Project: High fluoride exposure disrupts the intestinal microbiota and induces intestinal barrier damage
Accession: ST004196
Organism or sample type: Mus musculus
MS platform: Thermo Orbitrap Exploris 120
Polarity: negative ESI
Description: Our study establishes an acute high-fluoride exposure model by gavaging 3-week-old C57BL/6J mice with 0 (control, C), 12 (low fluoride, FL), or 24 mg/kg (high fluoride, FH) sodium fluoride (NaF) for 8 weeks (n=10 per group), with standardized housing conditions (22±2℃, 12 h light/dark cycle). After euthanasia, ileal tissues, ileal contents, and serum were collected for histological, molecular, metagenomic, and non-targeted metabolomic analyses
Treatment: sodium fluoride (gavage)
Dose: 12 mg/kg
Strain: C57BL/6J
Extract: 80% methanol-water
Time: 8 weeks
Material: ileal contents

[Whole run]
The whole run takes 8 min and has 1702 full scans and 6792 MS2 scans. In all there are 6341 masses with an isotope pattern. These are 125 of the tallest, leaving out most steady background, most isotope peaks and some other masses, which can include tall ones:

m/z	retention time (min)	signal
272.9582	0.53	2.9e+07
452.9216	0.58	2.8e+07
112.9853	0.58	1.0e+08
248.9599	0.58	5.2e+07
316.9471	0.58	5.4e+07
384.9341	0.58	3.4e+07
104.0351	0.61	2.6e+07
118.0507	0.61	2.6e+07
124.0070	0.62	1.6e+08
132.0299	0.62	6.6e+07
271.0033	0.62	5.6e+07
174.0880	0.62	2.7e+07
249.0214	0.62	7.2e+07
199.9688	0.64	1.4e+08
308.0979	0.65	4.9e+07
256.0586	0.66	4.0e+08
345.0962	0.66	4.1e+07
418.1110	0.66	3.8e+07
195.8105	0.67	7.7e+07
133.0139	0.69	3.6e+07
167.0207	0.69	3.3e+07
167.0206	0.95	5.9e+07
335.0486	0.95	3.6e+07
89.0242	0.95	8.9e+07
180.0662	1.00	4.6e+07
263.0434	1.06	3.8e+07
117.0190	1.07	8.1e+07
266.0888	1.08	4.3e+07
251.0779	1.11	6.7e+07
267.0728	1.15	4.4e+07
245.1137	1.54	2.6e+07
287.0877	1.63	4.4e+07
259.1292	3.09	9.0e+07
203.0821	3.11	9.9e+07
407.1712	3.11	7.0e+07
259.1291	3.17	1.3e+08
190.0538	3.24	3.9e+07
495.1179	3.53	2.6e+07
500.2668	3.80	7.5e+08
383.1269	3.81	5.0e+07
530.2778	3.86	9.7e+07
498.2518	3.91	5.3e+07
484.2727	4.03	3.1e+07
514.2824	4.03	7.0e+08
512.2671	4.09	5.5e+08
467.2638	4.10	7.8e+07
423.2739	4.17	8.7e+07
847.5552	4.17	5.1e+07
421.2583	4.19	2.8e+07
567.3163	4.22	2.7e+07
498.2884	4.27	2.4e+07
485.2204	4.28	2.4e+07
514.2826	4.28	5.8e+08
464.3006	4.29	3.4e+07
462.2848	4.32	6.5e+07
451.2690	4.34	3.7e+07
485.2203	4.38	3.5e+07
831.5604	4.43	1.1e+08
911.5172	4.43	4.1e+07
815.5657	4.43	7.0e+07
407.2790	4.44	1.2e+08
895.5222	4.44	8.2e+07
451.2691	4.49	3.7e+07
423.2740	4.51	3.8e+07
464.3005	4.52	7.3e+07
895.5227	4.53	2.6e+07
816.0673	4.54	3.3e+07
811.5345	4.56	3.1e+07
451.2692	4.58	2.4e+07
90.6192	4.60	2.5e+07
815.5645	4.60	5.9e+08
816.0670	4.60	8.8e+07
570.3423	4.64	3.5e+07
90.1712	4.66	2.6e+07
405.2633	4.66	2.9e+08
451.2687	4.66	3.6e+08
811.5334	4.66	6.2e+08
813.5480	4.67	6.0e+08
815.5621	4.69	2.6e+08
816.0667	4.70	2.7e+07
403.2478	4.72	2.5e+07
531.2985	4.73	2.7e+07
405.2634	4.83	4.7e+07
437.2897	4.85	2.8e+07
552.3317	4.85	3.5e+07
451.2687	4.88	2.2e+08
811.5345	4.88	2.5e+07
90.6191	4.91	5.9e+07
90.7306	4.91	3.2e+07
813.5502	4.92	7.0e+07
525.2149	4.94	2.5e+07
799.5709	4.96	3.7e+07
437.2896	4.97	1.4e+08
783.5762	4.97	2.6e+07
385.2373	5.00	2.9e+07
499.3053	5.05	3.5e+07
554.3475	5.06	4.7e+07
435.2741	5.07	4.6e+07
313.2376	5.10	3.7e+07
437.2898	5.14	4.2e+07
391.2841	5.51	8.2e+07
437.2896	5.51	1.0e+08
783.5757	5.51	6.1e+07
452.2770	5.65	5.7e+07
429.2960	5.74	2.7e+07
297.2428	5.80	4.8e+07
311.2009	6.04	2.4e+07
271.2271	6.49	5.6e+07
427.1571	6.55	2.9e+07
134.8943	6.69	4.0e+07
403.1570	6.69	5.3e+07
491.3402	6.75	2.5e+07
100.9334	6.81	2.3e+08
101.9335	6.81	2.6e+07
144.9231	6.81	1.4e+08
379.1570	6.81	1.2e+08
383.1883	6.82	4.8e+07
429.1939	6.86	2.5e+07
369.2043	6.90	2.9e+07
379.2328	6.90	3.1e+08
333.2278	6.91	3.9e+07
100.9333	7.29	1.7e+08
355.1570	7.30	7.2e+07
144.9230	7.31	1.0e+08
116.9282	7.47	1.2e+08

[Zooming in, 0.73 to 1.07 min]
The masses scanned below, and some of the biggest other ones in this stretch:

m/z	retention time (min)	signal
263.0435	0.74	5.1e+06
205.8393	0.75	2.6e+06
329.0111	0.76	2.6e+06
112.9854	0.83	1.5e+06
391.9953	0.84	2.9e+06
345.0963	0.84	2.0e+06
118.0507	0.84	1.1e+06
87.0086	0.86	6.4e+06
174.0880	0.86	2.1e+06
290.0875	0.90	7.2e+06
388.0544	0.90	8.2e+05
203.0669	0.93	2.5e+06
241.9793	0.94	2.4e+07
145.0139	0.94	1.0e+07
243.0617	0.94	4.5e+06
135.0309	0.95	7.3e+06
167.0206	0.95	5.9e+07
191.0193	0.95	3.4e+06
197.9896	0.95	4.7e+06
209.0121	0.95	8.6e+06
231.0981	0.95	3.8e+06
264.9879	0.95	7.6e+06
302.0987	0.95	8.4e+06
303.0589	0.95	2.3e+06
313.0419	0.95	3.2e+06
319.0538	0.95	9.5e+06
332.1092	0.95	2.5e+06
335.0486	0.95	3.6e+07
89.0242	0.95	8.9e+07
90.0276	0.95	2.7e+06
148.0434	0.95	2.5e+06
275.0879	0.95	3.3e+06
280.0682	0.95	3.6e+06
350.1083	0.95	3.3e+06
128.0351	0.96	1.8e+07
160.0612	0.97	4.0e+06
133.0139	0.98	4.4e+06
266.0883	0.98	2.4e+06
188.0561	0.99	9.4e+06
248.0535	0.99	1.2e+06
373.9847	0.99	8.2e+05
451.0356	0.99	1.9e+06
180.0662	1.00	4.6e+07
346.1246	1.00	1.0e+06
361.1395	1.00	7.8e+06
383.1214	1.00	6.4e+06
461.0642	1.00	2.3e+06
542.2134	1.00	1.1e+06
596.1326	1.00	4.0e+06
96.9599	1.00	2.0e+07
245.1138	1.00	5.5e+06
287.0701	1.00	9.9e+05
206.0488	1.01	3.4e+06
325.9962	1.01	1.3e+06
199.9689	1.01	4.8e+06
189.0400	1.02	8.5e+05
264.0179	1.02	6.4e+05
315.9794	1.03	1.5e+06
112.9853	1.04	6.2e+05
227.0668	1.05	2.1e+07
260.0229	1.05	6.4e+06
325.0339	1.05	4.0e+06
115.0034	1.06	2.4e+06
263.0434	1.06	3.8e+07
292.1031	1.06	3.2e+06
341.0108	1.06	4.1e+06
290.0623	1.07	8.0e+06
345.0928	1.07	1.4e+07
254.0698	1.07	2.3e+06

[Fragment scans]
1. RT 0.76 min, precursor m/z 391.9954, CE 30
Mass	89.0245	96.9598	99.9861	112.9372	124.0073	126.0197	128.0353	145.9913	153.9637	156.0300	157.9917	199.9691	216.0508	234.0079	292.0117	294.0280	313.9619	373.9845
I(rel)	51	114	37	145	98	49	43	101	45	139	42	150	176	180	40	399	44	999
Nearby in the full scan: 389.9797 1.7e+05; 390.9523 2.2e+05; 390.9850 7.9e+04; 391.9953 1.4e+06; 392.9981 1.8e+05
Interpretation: Best ion formula, uncertain: C9H14NO12S2-.
Peak assignments: 89.0245 = C3H5O3- | 96.9598 = HO4S- | 112.9372 = HO3S2- | 124.0073 = C2H6NO3S- | 126.0197 = C5H4NO3- | 128.0353 = C5H6NO3- | 145.9913 = C4H4NO3S- | 153.9637 = C2H4NO3S2- | 156.0300 = C6H6NO4- | 157.9917 = C5H4NO3S- | 199.9691 = C3H6NO5S2- | 216.0508 = C8H10NO6- | 234.0079 = C7H8NO6S- | 292.0117 = C9H10NO8S- | 294.0280 = C9H12NO8S- (loss of H2O4S) | 373.9845 = C9H12NO11S2- (loss of H2O)

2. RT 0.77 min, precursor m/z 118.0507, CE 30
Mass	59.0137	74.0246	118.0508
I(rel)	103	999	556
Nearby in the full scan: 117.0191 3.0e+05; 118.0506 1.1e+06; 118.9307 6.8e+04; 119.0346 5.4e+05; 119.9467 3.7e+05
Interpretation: The ion is C4H8NO3-. Class: Carboxylic acids and derivatives.
Peak assignments: 59.0137 = C2H3O2- (loss of C2H5NO) | 74.0246 = C2H4NO2- (loss of C2H4O) | 118.0508 = C4H8NO3- precursor

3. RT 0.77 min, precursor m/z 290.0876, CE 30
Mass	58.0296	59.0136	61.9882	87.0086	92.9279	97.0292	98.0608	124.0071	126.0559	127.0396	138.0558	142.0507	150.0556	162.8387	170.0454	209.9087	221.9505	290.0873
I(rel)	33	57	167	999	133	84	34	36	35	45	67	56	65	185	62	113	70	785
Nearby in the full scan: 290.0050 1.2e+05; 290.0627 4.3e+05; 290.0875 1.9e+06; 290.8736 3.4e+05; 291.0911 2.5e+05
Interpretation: The ion is C11H16NO8-.
Peak assignments: 59.0136 = C2H3O2- | 87.0086 = C3H3O3- | 97.0292 = C5H5O2- | 127.0396 = C6H7O3- | 138.0558 = C7H8NO2- | 142.0507 = C6H8NO3- | 150.0556 = C8H8NO2- | 170.0454 = C7H8NO4- | 290.0873 = C11H16NO8- precursor

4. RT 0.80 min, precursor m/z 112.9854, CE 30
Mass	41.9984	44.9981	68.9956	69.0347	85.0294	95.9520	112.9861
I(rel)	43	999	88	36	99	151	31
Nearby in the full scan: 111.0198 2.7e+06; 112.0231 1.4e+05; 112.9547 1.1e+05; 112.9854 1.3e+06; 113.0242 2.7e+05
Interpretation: C2F3O2-; most likely C2HF3O2 as [M-H]-. No structure assigned. Some main peaks are unassigned, so the spectrum may be mixed.

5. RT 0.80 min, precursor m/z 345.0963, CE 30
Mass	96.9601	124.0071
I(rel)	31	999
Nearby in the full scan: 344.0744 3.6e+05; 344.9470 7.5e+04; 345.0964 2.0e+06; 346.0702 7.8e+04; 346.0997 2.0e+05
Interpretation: Candidate ion formulas, none certain: C10H21N2O9S-, score 0.27; C12H18N4O6P-, score 0.18.

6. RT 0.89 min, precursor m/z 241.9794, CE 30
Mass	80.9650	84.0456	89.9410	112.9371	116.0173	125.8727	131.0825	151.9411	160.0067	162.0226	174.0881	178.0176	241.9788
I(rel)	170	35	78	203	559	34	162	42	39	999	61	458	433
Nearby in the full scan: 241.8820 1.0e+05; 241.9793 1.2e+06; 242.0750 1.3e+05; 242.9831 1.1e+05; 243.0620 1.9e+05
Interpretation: C5H8NO6S2-; most likely C5H9NO6S2 as [M-H]-. No structure assigned.
Peak assignments: 80.9650 = HO3S- | 112.9371 = HO3S2- | 116.0173 = C4H6NOS- | 162.0226 = C5H8NO3S- (loss of SO3) | 178.0176 = C5H8NO4S- (loss of O2S) | 241.9788 = C5H8NO6S2- precursor
Ranked candidates for C5H9NO6S2 [M-H]-: CC(=O)NC(CSS(=O)(=O)O)C(=O)O (in silico), p=0.22 | not listed, p=0.78

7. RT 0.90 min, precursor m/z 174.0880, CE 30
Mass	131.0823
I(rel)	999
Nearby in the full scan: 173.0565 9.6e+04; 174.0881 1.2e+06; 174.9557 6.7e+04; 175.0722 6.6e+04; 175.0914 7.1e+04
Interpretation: C6H12N3O3-; most likely C6H13N3O3 as [M-H]-. No structure assigned.
Peak assignments: 131.0823 = C5H11N2O2- (loss of HNCO)
Ranked candidates for C6H13N3O3 [M-H]-: Citrulline, NC(=O)NCCCC(N)C(=O)O, p=0.16 | 5-amino-2-(carbamoylamino)pentanoic acid, NCCCC(NC(N)=O)C(=O)O, p=0.05 | not listed, p=0.79

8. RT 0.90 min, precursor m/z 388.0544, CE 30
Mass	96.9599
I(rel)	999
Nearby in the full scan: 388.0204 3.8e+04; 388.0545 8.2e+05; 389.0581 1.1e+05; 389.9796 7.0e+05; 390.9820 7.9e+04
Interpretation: Likely inorganic or metal-containing ion.

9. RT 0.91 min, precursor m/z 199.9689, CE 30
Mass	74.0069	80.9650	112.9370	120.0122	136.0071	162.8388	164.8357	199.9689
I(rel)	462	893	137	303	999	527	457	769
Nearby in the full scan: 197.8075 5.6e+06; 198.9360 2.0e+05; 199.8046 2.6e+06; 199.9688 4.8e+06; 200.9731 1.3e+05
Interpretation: Cysteine-S-sulfate, NC(CSS(=O)(=O)O)C(=O)O; C3H7NO5S2, [M-H]-. No standard was run. Class: Carboxylic acids and derivatives.
Peak assignments: 74.0069 = C2H4NS- | 80.9650 = HO3S- | 112.9370 = HO3S2- (loss of C3H5NO2) | 120.0122 = C3H6NO2S- (loss of SO3) | 136.0071 = C3H6NO3S- (loss of O2S) | 199.9689 = C3H6NO5S2- precursor
Ranked candidates for C3H7NO5S2 [M-H]-: Cysteine-S-sulfate, NC(CSS(=O)(=O)O)C(=O)O, p=0.92 | not listed, p=0.08

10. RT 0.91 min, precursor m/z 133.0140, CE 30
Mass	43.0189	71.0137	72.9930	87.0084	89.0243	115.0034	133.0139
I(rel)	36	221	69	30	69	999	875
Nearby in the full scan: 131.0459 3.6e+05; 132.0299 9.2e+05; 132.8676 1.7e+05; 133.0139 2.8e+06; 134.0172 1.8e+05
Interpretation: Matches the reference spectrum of Malic acid. Formula C4H6O5, ion [M-H]-, structure O=C(O)CC(O)C(=O)O. Belongs to Organic acids and derivatives > Hydroxy acids and derivatives.
Peak assignments: 43.0189 = C2H3O- (loss of C2H2O4) | 71.0137 = C3H3O2- (loss of CH2O3) | 72.9930 = C2HO3- (loss of C2H4O2) | 87.0084 = C3H3O3- (loss of CH2O2) | 89.0243 = C3H5O3- (loss of CO2) | 115.0034 = C4H3O4- (loss of H2O) | 133.0139 = C4H5O5- precursor

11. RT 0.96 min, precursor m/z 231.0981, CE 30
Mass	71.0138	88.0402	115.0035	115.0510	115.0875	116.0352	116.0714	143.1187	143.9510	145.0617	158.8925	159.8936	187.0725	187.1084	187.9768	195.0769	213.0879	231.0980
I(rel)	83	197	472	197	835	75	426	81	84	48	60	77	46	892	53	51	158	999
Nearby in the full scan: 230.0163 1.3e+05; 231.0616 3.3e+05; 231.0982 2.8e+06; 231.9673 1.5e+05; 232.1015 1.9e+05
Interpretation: [M-H]- of C9H16N2O5; a weak lead is H-val-asp-oh, CC(C)C(N)C(=O)NC(CC(=O)O)C(=O)O or something close to it. Class: Carboxylic acids and derivatives.
Peak assignments: 71.0138 = C3H3O2- | 88.0402 = C3H6NO2- | 115.0035 = C4H3O4- | 115.0510 = C4H7N2O2- | 115.0875 = C5H11N2O- | 116.0352 = C4H6NO3- | 116.0714 = C5H10NO2- | 143.1187 = C7H15N2O- (loss of C2O4) | 145.0617 = C5H9N2O3- (loss of C4H6O2) | 187.0725 = C7H11N2O4- (loss of C2H4O) | 187.1084 = C8H15N2O3- (loss of CO2) | 195.0769 = C9H11N2O3- (loss of 2 H2O) | 213.0879 = C9H13N2O4- (loss of H2O) | 231.0980 = C9H15N2O5- precursor

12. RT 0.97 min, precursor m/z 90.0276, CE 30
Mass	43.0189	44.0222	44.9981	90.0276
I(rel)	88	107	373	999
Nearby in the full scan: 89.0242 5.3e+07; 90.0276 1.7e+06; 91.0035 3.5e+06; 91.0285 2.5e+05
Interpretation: The ion is C3H5O3-. The selected precursor is its M+1 isotope peak.

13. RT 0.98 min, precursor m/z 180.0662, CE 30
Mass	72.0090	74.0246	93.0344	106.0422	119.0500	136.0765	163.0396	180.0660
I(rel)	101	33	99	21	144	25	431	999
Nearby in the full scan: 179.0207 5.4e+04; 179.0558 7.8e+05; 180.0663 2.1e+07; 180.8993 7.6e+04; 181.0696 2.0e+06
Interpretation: Putatively Tyrosine (C9H11NO3, [M-H]-): NC(Cc1ccc(O)cc1)C(=O)O.
Peak assignments: 72.0090 = C2H2NO2- | 74.0246 = C2H4NO2- glycinate | 93.0344 = C6H5O- (loss of C3H5NO2) | 119.0500 = C8H7O- (loss of CH3NO2) | 136.0765 = C8H10NO- (loss of CO2) | 163.0396 = C9H7O3- (loss of NH3) | 180.0660 = C9H10NO3- precursor

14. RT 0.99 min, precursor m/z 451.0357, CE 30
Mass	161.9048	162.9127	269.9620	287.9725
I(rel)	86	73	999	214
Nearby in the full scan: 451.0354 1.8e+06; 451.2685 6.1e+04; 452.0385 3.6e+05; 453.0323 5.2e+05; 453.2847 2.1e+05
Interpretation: Likely inorganic or metal-containing ion.

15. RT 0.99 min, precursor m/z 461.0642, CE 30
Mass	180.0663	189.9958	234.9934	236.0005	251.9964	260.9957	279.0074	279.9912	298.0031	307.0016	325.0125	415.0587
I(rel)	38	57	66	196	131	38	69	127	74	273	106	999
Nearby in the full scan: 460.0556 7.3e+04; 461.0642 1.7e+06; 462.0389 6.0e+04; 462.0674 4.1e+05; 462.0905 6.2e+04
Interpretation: Mass differences fit CH2O2 to 415.0587.

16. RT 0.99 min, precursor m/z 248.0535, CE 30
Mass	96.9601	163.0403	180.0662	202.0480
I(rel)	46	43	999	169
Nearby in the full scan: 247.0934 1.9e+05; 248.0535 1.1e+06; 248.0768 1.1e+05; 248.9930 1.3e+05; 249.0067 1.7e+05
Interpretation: Appears at about the same time as scan 13, and the two masses fit one molecule, C9H11NO3, as [M-H]- there and [M-H+HCOONa]- here. That would make the ion C10H11NNaO5-.
Peak assignments: 163.0403 = C9H7O3- (loss of CH4NNaO2) | 180.0662 = C9H10NO3- (loss of CHNaO2) | 202.0480 = C9H9NNaO3- (loss of CH2O2)

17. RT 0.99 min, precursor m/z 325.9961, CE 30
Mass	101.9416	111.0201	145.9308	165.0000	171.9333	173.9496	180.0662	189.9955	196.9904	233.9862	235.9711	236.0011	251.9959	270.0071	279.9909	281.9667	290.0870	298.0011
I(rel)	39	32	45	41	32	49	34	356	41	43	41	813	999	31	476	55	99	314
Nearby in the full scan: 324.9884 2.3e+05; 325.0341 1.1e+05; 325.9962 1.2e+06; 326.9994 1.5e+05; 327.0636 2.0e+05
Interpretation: Likely iron adduct ion: FeC11H12NO7-.

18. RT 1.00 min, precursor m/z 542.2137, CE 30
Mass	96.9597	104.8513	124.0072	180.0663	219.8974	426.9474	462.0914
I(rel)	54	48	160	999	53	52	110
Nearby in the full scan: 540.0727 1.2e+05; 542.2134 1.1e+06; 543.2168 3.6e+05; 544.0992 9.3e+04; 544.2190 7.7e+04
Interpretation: Candidate ion formulas, none certain: C28H36N3O4S2-, score 0.41.

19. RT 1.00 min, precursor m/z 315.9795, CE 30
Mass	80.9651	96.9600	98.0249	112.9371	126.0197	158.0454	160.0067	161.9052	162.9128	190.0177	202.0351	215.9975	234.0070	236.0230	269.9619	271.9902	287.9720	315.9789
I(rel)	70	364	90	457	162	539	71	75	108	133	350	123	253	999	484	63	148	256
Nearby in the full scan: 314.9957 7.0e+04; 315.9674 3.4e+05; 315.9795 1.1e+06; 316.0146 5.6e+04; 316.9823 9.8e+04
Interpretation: Mass differences fit SO3 to 236.0230.

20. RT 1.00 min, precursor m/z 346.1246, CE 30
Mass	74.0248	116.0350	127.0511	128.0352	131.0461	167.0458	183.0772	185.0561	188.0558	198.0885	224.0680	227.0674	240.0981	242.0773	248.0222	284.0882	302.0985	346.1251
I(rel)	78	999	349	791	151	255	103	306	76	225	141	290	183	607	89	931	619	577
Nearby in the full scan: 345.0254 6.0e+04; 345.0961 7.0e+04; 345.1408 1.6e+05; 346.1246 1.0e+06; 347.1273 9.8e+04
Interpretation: C13H20N3O8-; most likely C13H21N3O8 as [M-H]-. No structure assigned.
Peak assignments: 74.0248 = C2H4NO2- | 116.0350 = C4H6NO3- | 127.0511 = C5H7N2O2- | 128.0352 = C5H6NO3- | 131.0461 = C4H7N2O3- | 167.0458 = C7H7N2O3- | 183.0772 = C8H11N2O3- | 185.0561 = C7H9N2O4- | 188.0558 = C7H10NO5- | 198.0885 = C8H12N3O3- | 224.0680 = C9H10N3O4- | 227.0674 = C9H11N2O5- | 240.0981 = C10H14N3O4- | 242.0773 = C9H12N3O5- | 284.0882 = C11H14N3O6- (loss of C2H6O2) | 302.0985 = C11H16N3O7- (loss of C2H4O) | 346.1251 = C13H20N3O8- precursor

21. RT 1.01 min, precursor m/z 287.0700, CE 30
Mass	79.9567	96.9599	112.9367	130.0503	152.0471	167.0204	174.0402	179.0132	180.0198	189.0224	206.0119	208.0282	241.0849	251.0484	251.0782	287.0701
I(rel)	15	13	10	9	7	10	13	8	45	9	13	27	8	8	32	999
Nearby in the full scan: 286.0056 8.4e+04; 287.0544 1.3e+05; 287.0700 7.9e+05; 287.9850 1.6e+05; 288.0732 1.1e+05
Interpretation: Mass differences fit 2 H2O to 251.0484.

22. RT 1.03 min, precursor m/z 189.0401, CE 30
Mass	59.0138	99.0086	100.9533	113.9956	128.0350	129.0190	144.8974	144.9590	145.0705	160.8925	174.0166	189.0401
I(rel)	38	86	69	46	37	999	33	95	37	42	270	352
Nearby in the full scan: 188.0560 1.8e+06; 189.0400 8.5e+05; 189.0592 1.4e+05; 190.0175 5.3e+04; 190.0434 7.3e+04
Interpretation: The ion is C7H9O6-. A better scan would help confirm this.
Peak assignments: 99.0086 = C4H3O3- (loss of C3H6O3) | 129.0190 = C5H5O4- (loss of C2H4O2) | 174.0166 = C6H6O6-• | 189.0401 = C7H9O6- precursor

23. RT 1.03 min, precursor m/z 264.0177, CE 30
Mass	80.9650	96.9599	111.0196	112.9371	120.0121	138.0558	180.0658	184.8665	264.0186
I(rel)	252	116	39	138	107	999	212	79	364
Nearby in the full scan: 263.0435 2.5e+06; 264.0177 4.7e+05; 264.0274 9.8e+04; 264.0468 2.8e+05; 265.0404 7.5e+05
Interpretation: Candidate ion formulas, none certain: C8H10NO7S-, score 0.95. The first would be C8H11NO7S as [M-H]-. If C8H10NO7S-: fragments: 138.0558 C7H8NO2-, 120.0121 C3H6NO2S-, 96.9599 HO4S-, 80.9650 HO3S-.

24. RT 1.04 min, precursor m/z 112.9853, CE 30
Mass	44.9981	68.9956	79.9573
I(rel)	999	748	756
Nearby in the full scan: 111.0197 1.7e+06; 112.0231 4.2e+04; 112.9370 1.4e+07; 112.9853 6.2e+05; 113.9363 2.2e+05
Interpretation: Best ion formula, uncertain: C2F3O2-. The spectrum may be mixed.

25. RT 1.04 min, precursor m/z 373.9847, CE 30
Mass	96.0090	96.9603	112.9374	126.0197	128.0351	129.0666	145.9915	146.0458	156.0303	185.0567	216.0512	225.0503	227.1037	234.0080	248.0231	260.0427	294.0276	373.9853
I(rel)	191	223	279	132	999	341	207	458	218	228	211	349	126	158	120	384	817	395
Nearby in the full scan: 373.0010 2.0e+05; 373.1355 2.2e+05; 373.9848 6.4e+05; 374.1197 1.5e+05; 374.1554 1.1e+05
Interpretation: Candidate ion formulas, none certain: C11H9N3O8PS-, score 0.11; C9H12NO11S2-, score 0.11. Mass differences fit SO3 to 294.0276.

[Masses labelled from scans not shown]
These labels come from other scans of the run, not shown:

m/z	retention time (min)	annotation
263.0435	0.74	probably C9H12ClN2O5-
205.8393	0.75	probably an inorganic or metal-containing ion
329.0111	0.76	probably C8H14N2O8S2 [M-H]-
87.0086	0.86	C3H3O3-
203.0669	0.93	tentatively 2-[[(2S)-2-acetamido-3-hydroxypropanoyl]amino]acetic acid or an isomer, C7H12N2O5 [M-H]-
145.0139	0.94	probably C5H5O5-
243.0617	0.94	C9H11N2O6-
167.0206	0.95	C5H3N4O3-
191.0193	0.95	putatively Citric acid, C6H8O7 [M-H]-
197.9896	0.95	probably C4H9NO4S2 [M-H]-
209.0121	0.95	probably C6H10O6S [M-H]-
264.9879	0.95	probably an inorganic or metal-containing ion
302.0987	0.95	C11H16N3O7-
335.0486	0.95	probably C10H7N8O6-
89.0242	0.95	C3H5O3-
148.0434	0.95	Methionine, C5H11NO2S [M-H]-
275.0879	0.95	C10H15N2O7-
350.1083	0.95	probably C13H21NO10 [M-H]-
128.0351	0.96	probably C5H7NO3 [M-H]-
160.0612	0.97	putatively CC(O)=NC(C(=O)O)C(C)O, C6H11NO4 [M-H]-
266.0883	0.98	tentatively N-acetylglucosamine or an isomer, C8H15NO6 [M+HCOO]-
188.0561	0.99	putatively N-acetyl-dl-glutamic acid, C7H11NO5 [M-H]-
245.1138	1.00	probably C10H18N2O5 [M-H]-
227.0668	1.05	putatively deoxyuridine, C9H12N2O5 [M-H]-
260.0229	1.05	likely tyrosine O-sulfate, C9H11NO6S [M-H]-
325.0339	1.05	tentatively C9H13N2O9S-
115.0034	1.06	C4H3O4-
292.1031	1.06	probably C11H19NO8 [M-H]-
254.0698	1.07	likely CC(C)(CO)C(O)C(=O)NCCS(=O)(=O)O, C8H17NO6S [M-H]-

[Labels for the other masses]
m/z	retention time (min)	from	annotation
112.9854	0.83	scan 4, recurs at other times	probably C2HF3O2 [M-H]- (the spectrum may be mixed) (perhaps background, or a peak's tail)
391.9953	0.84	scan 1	tentatively C9H14NO12S2-
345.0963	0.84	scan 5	no label
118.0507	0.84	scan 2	C4H8NO3-
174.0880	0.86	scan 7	probably C6H13N3O3 [M-H]-
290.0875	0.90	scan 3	C11H16NO8-
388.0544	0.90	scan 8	probably an inorganic or metal-containing ion
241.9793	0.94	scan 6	probably C5H9NO6S2 [M-H]-
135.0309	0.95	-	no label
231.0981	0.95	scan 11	tentatively H-val-asp-oh or an isomer, C9H16N2O5 [M-H]-
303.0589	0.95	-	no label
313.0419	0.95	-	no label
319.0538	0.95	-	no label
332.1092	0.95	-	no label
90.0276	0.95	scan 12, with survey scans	probably an isotope peak of 89.0242
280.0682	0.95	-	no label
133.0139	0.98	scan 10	putatively Malic acid, C4H6O5 [M-H]-
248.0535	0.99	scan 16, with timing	probably [M-H+HCOONa]- of the molecule that gives 180.0662 (putatively Tyrosine)
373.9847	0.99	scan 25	no label
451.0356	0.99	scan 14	probably an inorganic or metal-containing ion
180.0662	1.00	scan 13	putatively Tyrosine, C9H11NO3 [M-H]-
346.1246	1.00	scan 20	probably C13H21N3O8 [M-H]-
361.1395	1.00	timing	probably [2M-H]- of the molecule that gives 180.0662 (putatively Tyrosine)
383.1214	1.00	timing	probably [2M+Na-2H]- of the molecule that gives 180.0662 (putatively Tyrosine)
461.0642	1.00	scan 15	no label
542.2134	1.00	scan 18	no label
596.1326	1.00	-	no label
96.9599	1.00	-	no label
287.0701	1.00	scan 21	no label
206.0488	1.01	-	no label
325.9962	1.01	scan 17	probably an iron adduct ion
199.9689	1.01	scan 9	Cysteine-S-sulfate, C3H7NO5S2 [M-H]-
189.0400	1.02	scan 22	probably C7H9O6-
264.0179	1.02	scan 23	no label
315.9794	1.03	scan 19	no label
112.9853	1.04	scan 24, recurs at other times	tentatively C2F3O2- (the spectrum may be mixed) (perhaps background, or a peak's tail)
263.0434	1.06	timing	probably [M+Cl]- of the molecule that gives 227.0668 (putatively deoxyuridine)
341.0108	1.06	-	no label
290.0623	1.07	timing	probably [M+NO3]- of the molecule that gives 227.0668 (putatively deoxyuridine)
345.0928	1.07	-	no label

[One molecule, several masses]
- At 1.00 min, 4 masses probably come from one molecule, putatively Tyrosine (C9H11NO3): 180.0662 [M-H]-, 248.0535 [M-H+HCOONa]-, 361.1395 [2M-H]- and 383.1214 [2M+Na-2H]-.
- At 1.05 min, 3 masses probably come from one molecule, putatively deoxyuridine (C9H12N2O5): 227.0668 [M-H]-, 263.0434 [M+Cl]- and 290.0623 [M+NO3]-.